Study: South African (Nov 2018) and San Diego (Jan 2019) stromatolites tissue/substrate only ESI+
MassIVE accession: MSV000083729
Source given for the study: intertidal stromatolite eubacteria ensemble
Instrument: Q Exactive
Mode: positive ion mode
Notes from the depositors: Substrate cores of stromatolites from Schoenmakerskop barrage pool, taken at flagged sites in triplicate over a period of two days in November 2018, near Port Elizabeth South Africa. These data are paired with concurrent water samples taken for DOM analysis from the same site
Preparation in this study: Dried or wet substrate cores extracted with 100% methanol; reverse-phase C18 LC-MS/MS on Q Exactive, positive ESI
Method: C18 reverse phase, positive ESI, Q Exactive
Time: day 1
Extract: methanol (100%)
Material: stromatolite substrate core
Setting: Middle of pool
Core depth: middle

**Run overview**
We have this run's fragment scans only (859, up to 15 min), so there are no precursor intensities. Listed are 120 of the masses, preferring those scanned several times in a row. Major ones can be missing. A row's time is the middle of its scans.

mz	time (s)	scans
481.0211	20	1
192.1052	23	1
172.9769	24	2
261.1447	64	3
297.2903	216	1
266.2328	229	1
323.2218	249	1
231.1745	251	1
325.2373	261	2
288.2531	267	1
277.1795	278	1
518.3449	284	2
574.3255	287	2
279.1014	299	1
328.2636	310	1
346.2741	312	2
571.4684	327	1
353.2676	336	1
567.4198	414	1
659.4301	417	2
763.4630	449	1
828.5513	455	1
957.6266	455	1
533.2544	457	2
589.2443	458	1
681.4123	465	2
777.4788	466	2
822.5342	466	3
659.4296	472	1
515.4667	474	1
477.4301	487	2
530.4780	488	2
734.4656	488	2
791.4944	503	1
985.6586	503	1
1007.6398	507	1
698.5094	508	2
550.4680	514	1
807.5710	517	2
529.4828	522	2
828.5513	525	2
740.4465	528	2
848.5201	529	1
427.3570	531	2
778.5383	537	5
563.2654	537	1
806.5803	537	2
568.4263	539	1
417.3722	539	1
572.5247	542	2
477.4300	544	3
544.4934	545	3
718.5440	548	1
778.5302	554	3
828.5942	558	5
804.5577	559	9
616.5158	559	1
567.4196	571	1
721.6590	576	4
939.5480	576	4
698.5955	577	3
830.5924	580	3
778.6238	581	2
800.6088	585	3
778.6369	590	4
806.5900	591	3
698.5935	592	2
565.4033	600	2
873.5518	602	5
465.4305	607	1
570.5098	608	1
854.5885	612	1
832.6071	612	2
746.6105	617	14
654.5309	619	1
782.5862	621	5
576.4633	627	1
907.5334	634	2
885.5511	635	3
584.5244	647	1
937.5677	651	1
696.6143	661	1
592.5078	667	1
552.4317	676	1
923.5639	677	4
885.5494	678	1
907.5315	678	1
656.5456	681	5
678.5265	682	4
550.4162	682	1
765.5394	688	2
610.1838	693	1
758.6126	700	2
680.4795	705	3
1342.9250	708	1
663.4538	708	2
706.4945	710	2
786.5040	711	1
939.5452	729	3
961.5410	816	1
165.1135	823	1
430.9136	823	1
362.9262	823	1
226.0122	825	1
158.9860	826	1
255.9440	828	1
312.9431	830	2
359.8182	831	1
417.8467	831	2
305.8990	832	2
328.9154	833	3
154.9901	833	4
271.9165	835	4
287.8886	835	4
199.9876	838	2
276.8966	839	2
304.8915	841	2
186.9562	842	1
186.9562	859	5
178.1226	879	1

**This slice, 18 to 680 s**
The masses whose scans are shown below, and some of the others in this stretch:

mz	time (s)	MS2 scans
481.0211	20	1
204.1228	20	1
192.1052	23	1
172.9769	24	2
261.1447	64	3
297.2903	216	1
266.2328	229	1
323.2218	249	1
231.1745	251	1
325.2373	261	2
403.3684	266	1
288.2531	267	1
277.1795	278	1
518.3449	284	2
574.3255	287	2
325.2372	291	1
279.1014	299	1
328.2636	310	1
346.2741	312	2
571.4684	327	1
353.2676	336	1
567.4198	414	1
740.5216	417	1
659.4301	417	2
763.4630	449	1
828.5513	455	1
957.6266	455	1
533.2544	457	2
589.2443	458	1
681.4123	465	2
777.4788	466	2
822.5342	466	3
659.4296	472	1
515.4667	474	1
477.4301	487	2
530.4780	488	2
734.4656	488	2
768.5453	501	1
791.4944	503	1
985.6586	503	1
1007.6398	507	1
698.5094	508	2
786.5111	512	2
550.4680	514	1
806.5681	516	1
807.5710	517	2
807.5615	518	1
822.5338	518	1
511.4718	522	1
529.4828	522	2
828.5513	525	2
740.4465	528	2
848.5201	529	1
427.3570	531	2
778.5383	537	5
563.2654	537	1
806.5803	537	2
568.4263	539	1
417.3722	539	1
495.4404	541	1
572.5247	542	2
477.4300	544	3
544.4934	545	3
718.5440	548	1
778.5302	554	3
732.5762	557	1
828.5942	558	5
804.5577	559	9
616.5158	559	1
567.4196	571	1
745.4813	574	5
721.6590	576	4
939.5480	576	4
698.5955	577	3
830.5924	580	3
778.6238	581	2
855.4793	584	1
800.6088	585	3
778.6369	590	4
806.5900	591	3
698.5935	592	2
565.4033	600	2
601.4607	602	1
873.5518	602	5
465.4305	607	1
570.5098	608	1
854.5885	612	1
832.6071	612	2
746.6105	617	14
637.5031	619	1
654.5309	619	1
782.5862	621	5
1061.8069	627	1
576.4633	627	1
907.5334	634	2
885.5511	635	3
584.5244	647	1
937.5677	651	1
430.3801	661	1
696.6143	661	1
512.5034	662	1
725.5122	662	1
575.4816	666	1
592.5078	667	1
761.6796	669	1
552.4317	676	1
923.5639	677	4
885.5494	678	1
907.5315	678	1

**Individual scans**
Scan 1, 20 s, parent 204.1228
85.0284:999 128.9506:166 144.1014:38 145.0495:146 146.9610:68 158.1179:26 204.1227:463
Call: The ion is C9H18NO4+. Confidence 1.00.
Peak assignments: 85.0284 C4H5O2+; 145.0495 C6H9O4+; 204.1227 precursor

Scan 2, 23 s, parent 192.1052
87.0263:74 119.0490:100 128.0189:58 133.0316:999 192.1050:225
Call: The ion is C8H18NO2S+. Confidence 1.00.
Peak assignments: 87.0263 C4H7S+; 133.0316 C5H9O2S+; 192.1050 precursor

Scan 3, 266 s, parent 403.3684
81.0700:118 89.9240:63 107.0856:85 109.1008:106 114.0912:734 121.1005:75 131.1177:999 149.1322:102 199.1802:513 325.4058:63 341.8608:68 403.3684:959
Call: Ion C26H47N2O+, likely [M+H]+ of C26H46N2O; structure open. Confidence 0.97. Likely class: Prenol lipids.
Structure candidates for C26H46N2O [M+H]+, most likely first: 16% CC(=O)NCCCCN(CC=C(C)C)CC=C(C)CCC=C(C)CCC=C(C)C (in silico); 84% other
Peak assignments: 81.0700 C6H9+; 107.0856 C8H11+; 109.1008 C8H13+; 114.0912 C6H12NO+; 121.1005 C9H13+; 131.1177 C6H15N2O+; 149.1322 C11H17+; 199.1802 C11H23N2O+; 403.3684 precursor

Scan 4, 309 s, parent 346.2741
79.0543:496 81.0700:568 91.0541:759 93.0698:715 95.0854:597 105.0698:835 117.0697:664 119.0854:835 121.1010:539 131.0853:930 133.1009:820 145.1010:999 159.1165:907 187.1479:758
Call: A weak lead: NAE 20:5, C22H35NO2, [M+H]+. Confidence 0.55.
Peak assignments: 79.0543 C6H7+; 81.0700 C6H9+; 91.0541 C7H7+; 93.0698 C7H9+; 95.0854 C7H11+; 105.0698 C8H9+; 117.0697 C9H9+; 119.0854 C9H11+; 121.1010 C9H13+; 131.0853 C10H11+; 133.1009 C10H13+; 145.1010 C11H13+; 159.1165 C12H15+; 187.1479 C14H19+

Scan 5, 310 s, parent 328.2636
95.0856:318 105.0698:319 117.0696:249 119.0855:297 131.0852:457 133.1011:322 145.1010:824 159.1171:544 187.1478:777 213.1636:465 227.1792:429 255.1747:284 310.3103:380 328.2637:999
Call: Appears at about the same time as scan 4, and the two masses fit one molecule, C22H35NO2, as [M+H]+ there and [M+H-H2O]+ here. The ion is then C22H34NO+.
Peak assignments: 95.0856 C7H11+; 105.0698 C8H9+; 117.0696 C9H9+; 119.0855 C9H11+; 131.0852 C10H11+; 133.1011 C10H13+; 145.1010 C11H13+; 159.1171 C12H15+; 187.1478 C14H19+; 213.1636 C16H21+; 227.1792 C17H23+; 255.1747 C18H23O+; 328.2637 precursor

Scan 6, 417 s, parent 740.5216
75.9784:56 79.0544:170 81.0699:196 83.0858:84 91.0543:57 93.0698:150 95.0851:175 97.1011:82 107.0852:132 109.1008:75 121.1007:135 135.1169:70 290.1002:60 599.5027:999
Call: phosphatidylethanolamine; PE 36:4; C41H74NO8P; [M+H]+.
Peak assignments: 79.0544 C6H7+; 81.0699 C6H9+; 83.0858 C6H11+; 91.0543 C7H7+; 93.0698 C7H9+; 95.0851 C7H11+; 97.1011 C7H13+; 107.0852 C8H11+; 109.1008 C8H13+; 121.1007 C9H13+; 135.1169 C10H15+; 290.1002 C8H21NO8P+; 599.5027 C39H67O4+

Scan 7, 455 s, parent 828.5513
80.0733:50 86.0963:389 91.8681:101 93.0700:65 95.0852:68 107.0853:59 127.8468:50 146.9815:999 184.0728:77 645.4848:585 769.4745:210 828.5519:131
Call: Ion C46H80NNaO8P+, likely [M+Na]+ of C46H80NO8P; structure open. Confidence 0.84. Likely class: Glycerophospholipids.
Peak assignments: 86.0963 C5H12N+; 93.0700 C7H9+; 95.0852 C7H11+; 107.0853 C8H11+; 146.9815 C2H5NaO4P+; 769.4745 C43H71NaO8P+; 828.5519 precursor

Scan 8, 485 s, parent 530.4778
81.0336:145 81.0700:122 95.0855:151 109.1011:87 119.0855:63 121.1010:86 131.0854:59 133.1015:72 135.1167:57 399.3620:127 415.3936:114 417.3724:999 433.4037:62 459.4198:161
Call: Ion C31H64NO5+, likely [M+NH4]+ of C31H60O5; structure open. Confidence 0.96.
Peak assignments: 81.0336 C5H5O+; 81.0700 C6H9+; 95.0855 C7H11+; 109.1011 C8H13+; 119.0855 C9H11+; 121.1010 C9H13+; 131.0854 C10H11+; 133.1015 C10H13+; 135.1167 C10H15+; 399.3620 C28H47O+; 415.3936 C29H51O+; 417.3724 C28H49O2+; 433.4037 C29H53O2+; 459.4198 C31H55O2+

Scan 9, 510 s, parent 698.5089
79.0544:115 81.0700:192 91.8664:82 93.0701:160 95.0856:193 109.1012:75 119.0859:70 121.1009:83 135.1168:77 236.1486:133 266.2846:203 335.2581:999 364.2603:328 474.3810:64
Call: Ion C39H73NO7P+, likely [M+H]+ of C39H72NO7P; structure open. Confidence 0.95. Likely class: Glycerophospholipids.
Peak assignments: 79.0544 C6H7+; 81.0700 C6H9+; 93.0701 C7H9+; 95.0856 C7H11+; 109.1012 C8H13+; 119.0859 C9H11+; 121.1009 C9H13+; 135.1168 C10H15+; 266.2846 C18H36N+; 335.2581 C21H35O3+; 364.2603 C18H39NO4P+

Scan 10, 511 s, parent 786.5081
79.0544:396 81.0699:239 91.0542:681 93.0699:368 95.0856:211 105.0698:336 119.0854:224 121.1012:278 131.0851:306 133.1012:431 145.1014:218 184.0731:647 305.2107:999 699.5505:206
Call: Precursor ion composition C45H73NO8P+; no structure assigned.
Peak assignments: 79.0544 C6H7+; 81.0699 C6H9+; 91.0542 C7H7+; 93.0699 C7H9+; 95.0856 C7H11+; 105.0698 C8H9+; 119.0854 C9H11+; 121.1012 C9H13+; 131.0851 C10H11+; 133.1012 C10H13+; 145.1014 C11H13+; 184.0731 C5H15NO4P+; 305.2107 C19H29O3+

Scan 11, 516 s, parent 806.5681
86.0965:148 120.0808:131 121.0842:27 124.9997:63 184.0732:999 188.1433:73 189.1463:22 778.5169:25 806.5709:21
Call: Level 3: PC 38:6 | C46H80NO8P | [M+H]+.
Peak assignments: 86.0965 C5H12N+; 120.0808 C8H10N+; 124.9997 C2H6O4P+; 184.0732 C5H15NO4P+; 188.1433 C13H18N+; 806.5709 precursor

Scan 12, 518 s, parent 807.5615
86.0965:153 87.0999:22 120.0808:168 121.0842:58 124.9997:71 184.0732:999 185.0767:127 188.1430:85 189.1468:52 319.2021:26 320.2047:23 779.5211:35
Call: By mass alone: 120.0808 C8H10N+, 86.0965 C5H12N+. Commonly read as 120.0808 (phenylalanine immonium), though other structures fit. No formula scored well. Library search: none.

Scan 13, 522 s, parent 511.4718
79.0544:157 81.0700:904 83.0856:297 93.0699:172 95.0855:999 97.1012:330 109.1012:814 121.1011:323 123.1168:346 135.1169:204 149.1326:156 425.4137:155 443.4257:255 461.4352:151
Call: The ion is C32H63O4+. Confidence 0.99.
Peak assignments: 79.0544 C6H7+; 81.0700 C6H9+; 83.0856 C6H11+; 93.0699 C7H9+; 95.0855 C7H11+; 97.1012 C7H13+; 109.1012 C8H13+; 121.1011 C9H13+; 123.1168 C9H15+; 135.1169 C10H15+; 149.1326 C11H17+; 425.4137 C31H53+; 443.4257 C31H55O+; 461.4352 C31H57O2+

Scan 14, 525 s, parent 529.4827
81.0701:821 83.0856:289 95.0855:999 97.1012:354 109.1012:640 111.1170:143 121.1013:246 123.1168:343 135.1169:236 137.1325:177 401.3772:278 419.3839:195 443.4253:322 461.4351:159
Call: Ion C32H65O5+, likely [M+H]+ of C32H64O5; structure open. Confidence 0.91.
Peak assignments: 81.0701 C6H9+; 83.0856 C6H11+; 95.0855 C7H11+; 97.1012 C7H13+; 109.1012 C8H13+; 111.1170 C8H15+; 121.1013 C9H13+; 123.1168 C9H15+; 135.1169 C10H15+; 137.1325 C10H17+; 443.4253 C31H55O+; 461.4351 C31H57O2+

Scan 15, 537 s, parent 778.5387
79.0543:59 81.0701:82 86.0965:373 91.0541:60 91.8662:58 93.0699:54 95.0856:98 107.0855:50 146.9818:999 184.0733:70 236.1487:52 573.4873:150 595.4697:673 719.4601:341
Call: Ion C42H78NNaO8P+, likely [M+Na]+ of C42H78NO8P; structure open. Confidence 0.94. Likely class: Glycerophospholipids.
Peak assignments: 79.0543 C6H7+; 81.0701 C6H9+; 86.0965 C5H12N+; 91.0541 C7H7+; 93.0699 C7H9+; 95.0856 C7H11+; 107.0855 C8H11+; 146.9818 C2H5NaO4P+; 236.1487 C10H22NO5+; 719.4601 C39H69NaO8P+

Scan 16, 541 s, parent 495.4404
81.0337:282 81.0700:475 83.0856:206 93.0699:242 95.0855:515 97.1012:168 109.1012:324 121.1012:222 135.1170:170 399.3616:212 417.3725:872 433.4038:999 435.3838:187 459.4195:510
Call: The ion is C31H59O4+. Confidence 0.97.
Peak assignments: 81.0337 C5H5O+; 81.0700 C6H9+; 83.0856 C6H11+; 93.0699 C7H9+; 95.0855 C7H11+; 97.1012 C7H13+; 109.1012 C8H13+; 121.1012 C9H13+; 135.1170 C10H15+; 399.3616 C28H47O+; 417.3725 C28H49O2+; 433.4038 C29H53O2+; 435.3838 C28H51O3+; 459.4195 C31H55O2+

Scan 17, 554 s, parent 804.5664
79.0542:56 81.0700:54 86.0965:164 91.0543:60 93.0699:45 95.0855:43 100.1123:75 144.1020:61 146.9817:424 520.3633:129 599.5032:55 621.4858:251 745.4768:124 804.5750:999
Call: By mass alone: 144.1020 C7H14NO2+, 100.1123 C6H14N+, 95.0855 C7H11+, 93.0699 C7H9+, 91.0543 C7H7+, 86.0965 C5H12N+, 81.0700 C6H9+, 79.0542 C6H7+. No formula scored well. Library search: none.

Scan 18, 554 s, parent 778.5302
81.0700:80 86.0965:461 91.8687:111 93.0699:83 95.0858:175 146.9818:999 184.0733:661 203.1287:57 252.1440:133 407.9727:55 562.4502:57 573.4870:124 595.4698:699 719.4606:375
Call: Ion C42H78NNaO8P+, likely [M+Na]+ of C42H78NO8P; structure open. Confidence 0.87. Likely class: Glycerophospholipids.
Peak assignments: 81.0700 C6H9+; 86.0965 C5H12N+; 93.0699 C7H9+; 95.0858 C7H11+; 146.9818 C2H5NaO4P+; 203.1287 C10H19O4+; 719.4606 C39H69NaO8P+

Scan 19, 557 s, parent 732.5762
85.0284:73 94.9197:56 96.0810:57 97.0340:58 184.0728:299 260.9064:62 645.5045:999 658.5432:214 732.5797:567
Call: By mass alone: 96.0810 C6H10N+, 85.0284 C4H5O2+. Tentative formulas, best first: C42H79NNaO7+ 0.09. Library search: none.

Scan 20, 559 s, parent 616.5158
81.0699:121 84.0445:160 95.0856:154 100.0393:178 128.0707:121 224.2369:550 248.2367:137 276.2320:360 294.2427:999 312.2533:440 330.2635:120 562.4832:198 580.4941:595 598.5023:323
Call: Ion C35H70NO7+, likely [M+H]+ of C35H69NO7; structure open. Confidence 0.72.
Peak assignments: 81.0699 C6H9+; 84.0445 C4H6NO+; 95.0856 C7H11+; 100.0393 C4H6NO2+; 128.0707 C6H10NO2+; 224.2369 C15H30N+; 248.2367 C17H30N+; 276.2320 C18H30NO+; 294.2427 C18H32NO2+; 312.2533 C18H34NO3+; 330.2635 C18H36NO4+; 562.4832 C35H64NO4+; 580.4941 C35H66NO5+; 598.5023 C35H68NO6+

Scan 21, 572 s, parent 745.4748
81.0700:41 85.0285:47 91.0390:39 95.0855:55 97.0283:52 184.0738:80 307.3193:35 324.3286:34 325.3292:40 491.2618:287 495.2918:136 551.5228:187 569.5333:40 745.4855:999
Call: By mass alone: 97.0283 C5H5O2+, 95.0855 C7H11+, 91.0390 C3H7O3+, 85.0285 C4H5O2+, 81.0700 C6H9+. No formula scored well. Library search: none.

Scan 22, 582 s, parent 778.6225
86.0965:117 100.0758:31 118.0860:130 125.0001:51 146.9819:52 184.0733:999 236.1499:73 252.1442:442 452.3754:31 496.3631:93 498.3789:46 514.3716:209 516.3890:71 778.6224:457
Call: By mass alone: 118.0860 C5H12NO2+, 86.0965 C5H12N+. No formula scored well. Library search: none.

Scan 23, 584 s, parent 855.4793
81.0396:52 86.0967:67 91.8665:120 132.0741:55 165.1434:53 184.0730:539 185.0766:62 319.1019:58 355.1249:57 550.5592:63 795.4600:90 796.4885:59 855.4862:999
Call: Mass differences fit C2H4O2 to 795.4600. By mass alone: 86.0967 C5H12N+. No formula scored well. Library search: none.

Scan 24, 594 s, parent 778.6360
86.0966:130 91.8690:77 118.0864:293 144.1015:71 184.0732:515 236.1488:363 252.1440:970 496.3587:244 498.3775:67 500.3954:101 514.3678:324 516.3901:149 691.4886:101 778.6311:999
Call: By mass alone: 118.0864 C5H12NO2+, 86.0966 C5H12N+. No formula scored well. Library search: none.

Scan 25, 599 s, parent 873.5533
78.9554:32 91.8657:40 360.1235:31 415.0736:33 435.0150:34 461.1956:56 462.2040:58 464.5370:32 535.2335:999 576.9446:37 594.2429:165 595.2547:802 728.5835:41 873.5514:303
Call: Ion C54H73N4O6+, likely [M+H]+ of C54H72N4O6; structure open. Confidence 0.82. Likely class: Tetrapyrroles and derivatives.
Peak assignments: 535.2335 C32H31N4O4+; 595.2547 C34H35N4O6+; 873.5514 precursor

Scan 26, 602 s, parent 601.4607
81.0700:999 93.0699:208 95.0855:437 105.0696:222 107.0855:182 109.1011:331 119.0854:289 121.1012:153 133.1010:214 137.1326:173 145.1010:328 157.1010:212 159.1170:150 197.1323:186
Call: Tentative formulas, best first: C41H61O3+ 0.67. The first would be C41H60O3 as [M+H]+. Under C41H61O3+: peaks explained: 197.1323 C15H17+, 159.1170 C12H15+, 157.1010 C12H13+, 145.1010 C11H13+, 137.1326 C10H17+, 133.1010 C10H13+, 121.1012 C9H13+, 119.0854 C9H11+, 109.1011 C8H13+, 107.0855 C8H11+, 105.0696 C8H9+, 95.0855 C7H11+, 93.0699 C7H9+, 81.0700 C6H9+. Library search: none.

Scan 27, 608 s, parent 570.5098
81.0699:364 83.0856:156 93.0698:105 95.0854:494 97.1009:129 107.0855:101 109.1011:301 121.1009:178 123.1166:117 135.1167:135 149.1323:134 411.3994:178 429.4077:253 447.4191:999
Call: Tentative composition C34H68NO5+. This ion alone may not settle the call. Confidence 0.64.
Peak assignments: 81.0699 C6H9+; 83.0856 C6H11+; 93.0698 C7H9+; 95.0854 C7H11+; 97.1009 C7H13+; 107.0855 C8H11+; 109.1011 C8H13+; 121.1009 C9H13+; 123.1166 C9H15+; 135.1167 C10H15+; 149.1323 C11H17+

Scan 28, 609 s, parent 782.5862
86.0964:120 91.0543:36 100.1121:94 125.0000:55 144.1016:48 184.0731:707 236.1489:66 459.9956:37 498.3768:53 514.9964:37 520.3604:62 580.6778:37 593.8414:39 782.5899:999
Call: By mass alone: 100.1121 C6H14N+, 91.0543 C7H7+, 86.0964 C5H12N+. No formula scored well. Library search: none.

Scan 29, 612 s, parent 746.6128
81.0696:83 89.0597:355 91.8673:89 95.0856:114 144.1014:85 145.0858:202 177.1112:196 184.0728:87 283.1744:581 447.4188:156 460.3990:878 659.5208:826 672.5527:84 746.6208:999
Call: By mass alone: 145.0858 C7H13O3+, 95.0856 C7H11+, 89.0597 C4H9O2+, 81.0696 C6H9+. Commonly read as 89.0597 (polyethylene glycol unit), though other structures fit. No formula scored well. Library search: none.

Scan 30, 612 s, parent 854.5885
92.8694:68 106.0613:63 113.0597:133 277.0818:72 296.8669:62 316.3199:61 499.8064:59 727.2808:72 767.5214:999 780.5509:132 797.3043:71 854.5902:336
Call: Tentative composition C52H81NNaO7+.
Peak assignments: 113.0597 C6H9O2+; 316.3199 C19H42NO2+; 780.5509 C49H75NNaO5+; 854.5902 precursor

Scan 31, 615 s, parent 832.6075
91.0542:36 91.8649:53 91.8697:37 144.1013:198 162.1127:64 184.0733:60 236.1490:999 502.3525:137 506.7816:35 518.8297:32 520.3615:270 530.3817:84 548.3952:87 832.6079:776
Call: Lipid: DGTS 42:10 (C52H81NO7, [M+H]+). Only the total of carbons and double bonds is known.
Peak assignments: 144.1013 C7H14NO2+; 162.1127 C7H16NO3+; 236.1490 C10H22NO5+; 502.3525 C30H48NO5+; 520.3615 C30H50NO6+; 530.3817 C32H52NO5+; 548.3952 C32H54NO6+; 832.6079 precursor

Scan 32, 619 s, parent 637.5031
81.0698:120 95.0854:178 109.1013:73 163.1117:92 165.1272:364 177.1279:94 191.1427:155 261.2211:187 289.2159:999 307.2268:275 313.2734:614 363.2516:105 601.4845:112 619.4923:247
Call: Tentative composition C38H69O7+. Confidence 0.63.
Peak assignments: 81.0698 C6H9+; 95.0854 C7H11+; 109.1013 C8H13+; 163.1117 C11H15O+; 165.1272 C11H17O+; 177.1279 C12H17O+; 191.1427 C13H19O+; 261.2211 C18H29O+; 289.2159 C19H29O2+; 307.2268 C19H31O3+; 313.2734 C19H37O3+; 363.2516 C22H35O4+; 601.4845 C38H65O5+; 619.4923 C38H67O6+

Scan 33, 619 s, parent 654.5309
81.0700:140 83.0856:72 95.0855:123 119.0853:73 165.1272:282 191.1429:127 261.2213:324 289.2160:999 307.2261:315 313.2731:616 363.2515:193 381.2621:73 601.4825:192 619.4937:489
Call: Ion C38H72NO7+, likely [M+NH4]+ of C38H68O7; structure open. Confidence 0.99.
Peak assignments: 81.0700 C6H9+; 83.0856 C6H11+; 95.0855 C7H11+; 119.0853 C9H11+; 165.1272 C11H17O+; 191.1429 C13H19O+; 261.2213 C18H29O+; 289.2160 C19H29O2+; 307.2261 C19H31O3+; 313.2731 C19H37O3+; 381.2621 C22H37O5+; 601.4825 C38H65O5+; 619.4937 C38H67O6+

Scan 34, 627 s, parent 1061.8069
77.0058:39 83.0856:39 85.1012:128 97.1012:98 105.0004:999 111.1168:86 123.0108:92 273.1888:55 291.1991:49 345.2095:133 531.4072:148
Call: Tentative composition C60H117O10S2+. Confidence 0.58.
Peak assignments: 85.1012 C6H13+; 97.1012 C7H13+; 105.0004 C3H5O2S+; 111.1168 C8H15+; 123.0108 C3H7O3S+; 273.1888 C15H29O2S+; 291.1991 C15H31O3S+; 345.2095 C18H33O4S+

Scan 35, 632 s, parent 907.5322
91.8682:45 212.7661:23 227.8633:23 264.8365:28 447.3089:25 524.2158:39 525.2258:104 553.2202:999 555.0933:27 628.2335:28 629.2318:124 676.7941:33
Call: Tentatively Pheophytin-b, C=Cc1c(C)c2cc3nc(c4c5[nH]c(cc6nc(cc1[nH]2)C(C=O)=C6CC)c(C)c5C(=O)C4C(=O)OC)C(CCC(=O)OCC=C(C)CCCC(C)CCCC(C)CCCC(C)C)C3C or a related isomer (C55H72N4O6, [M+Na]+). Confidence 0.56. Likely class: Tetrapyrroles and derivatives. This ion alone may not settle the call.
Peak assignments: 553.2202 C33H30N4NaO3+

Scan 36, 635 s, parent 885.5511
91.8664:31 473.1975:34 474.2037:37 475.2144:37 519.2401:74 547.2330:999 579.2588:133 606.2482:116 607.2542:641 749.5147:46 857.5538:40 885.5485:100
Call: Appears at about the same time as scan 35, and the two masses fit one molecule, C55H72N4O6, as [M+Na]+ there and [M+H]+ here. Tentatively Pheophytin-b, C=Cc1c(C)c2cc3nc(c4c5[nH]c(cc6nc(cc1[nH]2)C(C=O)=C6CC)c(C)c5C(=O)C4C(=O)OC)C(CCC(=O)OCC=C(C)CCCC(C)CCCC(C)CCCC(C)C)C3C or a related isomer (C55H72N4O6, [M+H]+). Confidence 0.66. Likely class: Tetrapyrroles and derivatives.
Peak assignments: 519.2401 C32H31N4O3+; 547.2330 C33H31N4O4+; 579.2588 C34H35N4O5+; 606.2482 C35H34N4O6+•; 607.2542 C35H35N4O6+; 885.5485 precursor

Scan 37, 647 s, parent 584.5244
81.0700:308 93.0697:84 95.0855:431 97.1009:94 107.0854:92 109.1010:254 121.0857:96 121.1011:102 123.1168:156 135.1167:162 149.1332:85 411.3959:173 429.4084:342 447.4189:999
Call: Ion C35H70NO5+, likely [M+NH4]+ of C35H66O5; structure open.

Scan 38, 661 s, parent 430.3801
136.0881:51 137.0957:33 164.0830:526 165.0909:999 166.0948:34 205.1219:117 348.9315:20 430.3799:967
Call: Tentative formulas, best first: C25H53NO2P+ 0.09. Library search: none.

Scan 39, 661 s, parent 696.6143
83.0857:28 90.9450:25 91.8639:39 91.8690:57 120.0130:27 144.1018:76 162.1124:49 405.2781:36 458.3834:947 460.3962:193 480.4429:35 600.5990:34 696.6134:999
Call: Tentative composition C42H82NO6+. A better scan would help confirm this. Confidence 0.72.
Peak assignments: 144.1018 C7H14NO2+; 162.1124 C7H16NO3+; 458.3834 C26H52NO5+; 696.6134 precursor

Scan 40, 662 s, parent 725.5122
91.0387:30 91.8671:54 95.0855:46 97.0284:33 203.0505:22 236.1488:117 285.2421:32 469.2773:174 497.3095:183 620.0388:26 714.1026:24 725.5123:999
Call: By mass alone: 97.0284 C5H5O2+, 95.0855 C7H11+, 91.0387 C3H7O3+. No formula scored well. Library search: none.

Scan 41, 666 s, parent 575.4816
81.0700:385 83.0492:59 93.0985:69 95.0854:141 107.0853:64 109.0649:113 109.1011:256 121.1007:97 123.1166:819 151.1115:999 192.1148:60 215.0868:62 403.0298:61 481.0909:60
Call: Tentative formulas, best first: C40H63O2+ 0.86. Under C40H63O2+: assigned ions: 151.1115 C10H15O+, 123.1166 C9H15+, 121.1007 C9H13+, 109.1011 C8H13+, 109.0649 C7H9O+, 107.0853 C8H11+, 95.0854 C7H11+, 83.0492 C5H7O+, 81.0700 C6H9+. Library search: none.

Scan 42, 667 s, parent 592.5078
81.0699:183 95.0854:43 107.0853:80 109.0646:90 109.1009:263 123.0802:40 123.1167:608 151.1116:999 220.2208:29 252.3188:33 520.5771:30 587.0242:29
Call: Tentative formulas, best first: C40H66NO2+ 0.85; C33H71NO5P+ 0.09. Under C40H66NO2+: assigned ions: 151.1116 C10H15O+, 123.1167 C9H15+, 123.0802 C8H11O+, 109.1009 C8H13+, 109.0646 C7H9O+, 107.0853 C8H11+, 95.0854 C7H11+, 81.0699 C6H9+. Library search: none.

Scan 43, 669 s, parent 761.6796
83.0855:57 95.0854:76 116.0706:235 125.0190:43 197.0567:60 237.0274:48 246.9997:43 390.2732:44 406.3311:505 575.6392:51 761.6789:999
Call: By mass alone: 116.0706 C5H10NO2+, 95.0854 C7H11+, 83.0855 C6H11+. No formula scored well. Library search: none.

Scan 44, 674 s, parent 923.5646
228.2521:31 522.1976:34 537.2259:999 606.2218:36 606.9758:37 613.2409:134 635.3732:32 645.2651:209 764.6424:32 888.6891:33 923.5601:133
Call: Ion C56H76N4NaO6+, likely [M+Na]+ of C56H76N4O6; structure open. Confidence 0.84. Likely class: Tetrapyrroles and derivatives. This ion alone may not settle the call.
Peak assignments: 613.2409 C35H34N4NaO5+; 645.2651 C36H38N4NaO6+; 923.5601 precursor

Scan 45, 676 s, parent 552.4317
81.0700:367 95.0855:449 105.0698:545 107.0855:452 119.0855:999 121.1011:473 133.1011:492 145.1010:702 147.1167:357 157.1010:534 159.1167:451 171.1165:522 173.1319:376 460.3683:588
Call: By mass alone: 173.1319 C13H17+, 171.1165 C13H15+, 159.1167 C12H15+, 157.1010 C12H13+, 147.1167 C11H15+, 145.1010 C11H13+, 133.1011 C10H13+, 121.1011 C9H13+, 119.0855 C9H11+, 107.0855 C8H11+, 105.0698 C8H9+, 95.0855 C7H11+, 81.0700 C6H9+. Tentative formulas, best first: C38H54N3+ 0.09. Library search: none.

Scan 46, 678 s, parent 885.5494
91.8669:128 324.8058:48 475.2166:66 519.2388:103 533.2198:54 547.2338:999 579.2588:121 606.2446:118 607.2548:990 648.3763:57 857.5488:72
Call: Tentatively Pheophytin-b, C=Cc1c(C)c2cc3nc(c4c5[nH]c(cc6nc(cc1[nH]2)C(C=O)=C6CC)c(C)c5C(=O)C4C(=O)OC)C(CCC(=O)OCC=C(C)CCCC(C)CCCC(C)CCCC(C)C)C3C or a related isomer (C55H72N4O6, [M+H]+). Confidence 0.66. Likely class: Tetrapyrroles and derivatives.
Peak assignments: 475.2166 C35H27N2+; 519.2388 C32H31N4O3+; 533.2198 C32H29N4O4+; 547.2338 C33H31N4O4+; 579.2588 C34H35N4O5+; 606.2446 C35H34N4O6+•; 607.2548 C35H35N4O6+; 648.3763 C41H50N3O4+

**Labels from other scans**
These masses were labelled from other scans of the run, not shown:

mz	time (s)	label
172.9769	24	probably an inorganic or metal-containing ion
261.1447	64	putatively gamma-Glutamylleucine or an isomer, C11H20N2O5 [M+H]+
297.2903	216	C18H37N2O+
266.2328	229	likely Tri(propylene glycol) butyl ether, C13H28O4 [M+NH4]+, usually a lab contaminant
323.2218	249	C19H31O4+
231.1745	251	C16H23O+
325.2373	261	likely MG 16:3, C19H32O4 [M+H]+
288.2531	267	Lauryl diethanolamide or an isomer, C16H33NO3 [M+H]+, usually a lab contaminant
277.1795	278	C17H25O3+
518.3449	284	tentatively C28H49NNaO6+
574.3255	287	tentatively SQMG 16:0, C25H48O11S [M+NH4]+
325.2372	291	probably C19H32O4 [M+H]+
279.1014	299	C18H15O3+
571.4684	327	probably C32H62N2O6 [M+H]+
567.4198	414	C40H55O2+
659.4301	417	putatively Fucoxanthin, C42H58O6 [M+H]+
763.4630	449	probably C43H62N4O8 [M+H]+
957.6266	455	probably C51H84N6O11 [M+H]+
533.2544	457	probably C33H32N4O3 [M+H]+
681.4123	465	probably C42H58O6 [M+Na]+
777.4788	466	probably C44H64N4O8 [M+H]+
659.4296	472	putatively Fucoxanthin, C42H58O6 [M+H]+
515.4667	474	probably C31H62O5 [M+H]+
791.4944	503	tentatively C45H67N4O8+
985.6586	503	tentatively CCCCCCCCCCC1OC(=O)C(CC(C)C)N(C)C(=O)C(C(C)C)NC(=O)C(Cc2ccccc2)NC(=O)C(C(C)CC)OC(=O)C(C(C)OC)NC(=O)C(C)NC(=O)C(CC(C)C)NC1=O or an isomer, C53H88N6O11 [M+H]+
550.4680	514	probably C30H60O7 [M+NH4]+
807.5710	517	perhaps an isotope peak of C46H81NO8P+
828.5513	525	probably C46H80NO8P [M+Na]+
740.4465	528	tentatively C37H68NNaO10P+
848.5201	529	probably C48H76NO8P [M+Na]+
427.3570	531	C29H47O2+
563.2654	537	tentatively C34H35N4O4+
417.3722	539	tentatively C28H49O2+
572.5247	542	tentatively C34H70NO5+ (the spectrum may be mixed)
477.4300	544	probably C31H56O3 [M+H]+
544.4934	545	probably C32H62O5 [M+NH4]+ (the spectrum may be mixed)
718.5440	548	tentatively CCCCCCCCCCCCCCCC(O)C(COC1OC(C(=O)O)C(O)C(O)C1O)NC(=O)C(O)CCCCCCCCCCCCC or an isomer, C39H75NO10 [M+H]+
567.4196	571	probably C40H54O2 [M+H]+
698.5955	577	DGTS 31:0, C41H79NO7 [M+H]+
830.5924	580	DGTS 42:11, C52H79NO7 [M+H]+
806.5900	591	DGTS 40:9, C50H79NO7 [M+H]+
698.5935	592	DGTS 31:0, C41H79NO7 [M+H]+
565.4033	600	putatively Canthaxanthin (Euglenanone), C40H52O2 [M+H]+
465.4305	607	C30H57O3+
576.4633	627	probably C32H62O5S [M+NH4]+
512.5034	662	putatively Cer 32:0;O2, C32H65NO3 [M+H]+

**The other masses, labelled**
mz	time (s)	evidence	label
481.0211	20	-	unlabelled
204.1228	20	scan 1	C9H18NO4+
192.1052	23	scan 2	C8H18NO2S+
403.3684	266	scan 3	probably C26H46N2O [M+H]+
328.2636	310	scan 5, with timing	probably [M+H-H2O]+ of the molecule that gives 346.2741 (tentatively NAE 20:5)
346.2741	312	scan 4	tentatively NAE 20:5, C22H35NO2 [M+H]+
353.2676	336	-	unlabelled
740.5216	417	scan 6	PE 36:4, C41H74NO8P [M+H]+
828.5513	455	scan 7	probably C46H80NO8P [M+Na]+
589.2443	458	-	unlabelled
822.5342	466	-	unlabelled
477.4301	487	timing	probably [M+H-2H2O]+ of the molecule that gives 530.4780 (C31H60O5)
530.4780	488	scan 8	probably C31H60O5 [M+NH4]+
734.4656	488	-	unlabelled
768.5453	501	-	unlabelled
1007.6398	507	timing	probably [M+Na]+ of the molecule that gives 985.6586 (C53H88N6O11)
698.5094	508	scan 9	probably C39H72NO7P [M+H]+
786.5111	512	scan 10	C45H73NO8P+
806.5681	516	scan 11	PC 38:6, C46H80NO8P [M+H]+
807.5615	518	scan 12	unlabelled
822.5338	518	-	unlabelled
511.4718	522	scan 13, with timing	probably [M+H-H2O]+ of the molecule that gives 529.4828 (C32H64O5)
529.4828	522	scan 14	probably C32H64O5 [M+H]+
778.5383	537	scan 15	probably C42H78NO8P [M+Na]+
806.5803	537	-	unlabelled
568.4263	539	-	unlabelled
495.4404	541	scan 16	C31H59O4+
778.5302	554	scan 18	probably C42H78NO8P [M+Na]+
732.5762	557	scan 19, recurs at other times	unlabelled (perhaps background, or a peak's tail)
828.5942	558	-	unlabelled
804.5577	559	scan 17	unlabelled
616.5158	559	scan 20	probably C35H69NO7 [M+H]+
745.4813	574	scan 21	unlabelled
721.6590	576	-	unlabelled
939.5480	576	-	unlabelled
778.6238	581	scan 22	unlabelled
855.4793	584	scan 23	unlabelled
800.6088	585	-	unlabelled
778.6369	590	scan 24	unlabelled
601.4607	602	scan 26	unlabelled
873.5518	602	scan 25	probably C54H72N4O6 [M+H]+
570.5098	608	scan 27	tentatively C34H68NO5+
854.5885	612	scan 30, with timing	probably [M+Na]+ of the molecule that gives 832.6071 (DGTS 42:10)
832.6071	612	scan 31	DGTS 42:10, C52H81NO7 [M+H]+
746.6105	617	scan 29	unlabelled
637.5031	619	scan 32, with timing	probably [M+H]+ of the molecule that gives 654.5309 (C38H68O7)
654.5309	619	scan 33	probably C38H68O7 [M+NH4]+
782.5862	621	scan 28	unlabelled
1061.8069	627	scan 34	tentatively C60H117O10S2+
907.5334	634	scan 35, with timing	probably [M+Na]+ of the molecule that gives 885.5511 (tentatively Pheophytin-b or an isomer)
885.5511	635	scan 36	tentatively Pheophytin-b or an isomer, C55H72N4O6 [M+H]+
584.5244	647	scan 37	probably C35H66O5 [M+NH4]+
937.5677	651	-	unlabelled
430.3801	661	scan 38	unlabelled
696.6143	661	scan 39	tentatively C42H82NO6+
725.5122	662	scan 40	unlabelled
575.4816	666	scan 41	unlabelled
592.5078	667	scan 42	unlabelled
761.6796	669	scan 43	unlabelled
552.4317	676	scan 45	unlabelled
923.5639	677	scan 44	probably C56H76N4O6 [M+Na]+
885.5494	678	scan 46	tentatively Pheophytin-b or an isomer, C55H72N4O6 [M+H]+
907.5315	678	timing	probably [M+Na]+ of the molecule that gives 885.5494 (tentatively Pheophytin-b or an isomer)

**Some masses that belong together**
- At 312 s, 2 masses probably come from one molecule, tentatively NAE 20:5 (C22H35NO2): 346.2741 [M+H]+ and 328.2636 [M+H-H2O]+.
- At 488 s, 2 masses probably come from one molecule, C31H60O5: 530.4780 [M+NH4]+ and 477.4301 [M+H-2H2O]+.
- At 503 s, 2 masses probably come from one molecule, tentatively CCCCCCCCCCC1OC(=O)C(CC(C)C)N(C)C(=O)C(C(C)C)NC(=O)C(Cc2ccccc2)NC(=O)C(C(C)CC)OC(=O)C(C(C)OC)NC(=O)C(C)NC(=O)C(CC(C)C)NC1=O or an isomer (C53H88N6O11): 985.6586 [M+H]+ and 1007.6398 [M+Na]+.
- At 522 s, 2 masses probably come from one molecule, C32H64O5: 529.4828 [M+H]+ and 511.4718 [M+H-H2O]+.
- At 612 s, 2 masses probably come from one molecule, DGTS 42:10 (C52H81NO7): 832.6071 [M+H]+ and 854.5885 [M+Na]+.
- At 619 s, 2 masses probably come from one molecule, C38H68O7: 654.5309 [M+NH4]+ and 637.5031 [M+H]+.
- At 635 s, 2 masses probably come from one molecule, tentatively Pheophytin-b or an isomer (C55H72N4O6): 885.5511 [M+H]+ and 907.5334 [M+Na]+.
- At 678 s, 2 masses probably come from one molecule, tentatively Pheophytin-b or an isomer (C55H72N4O6): 885.5494 [M+H]+ and 907.5315 [M+Na]+.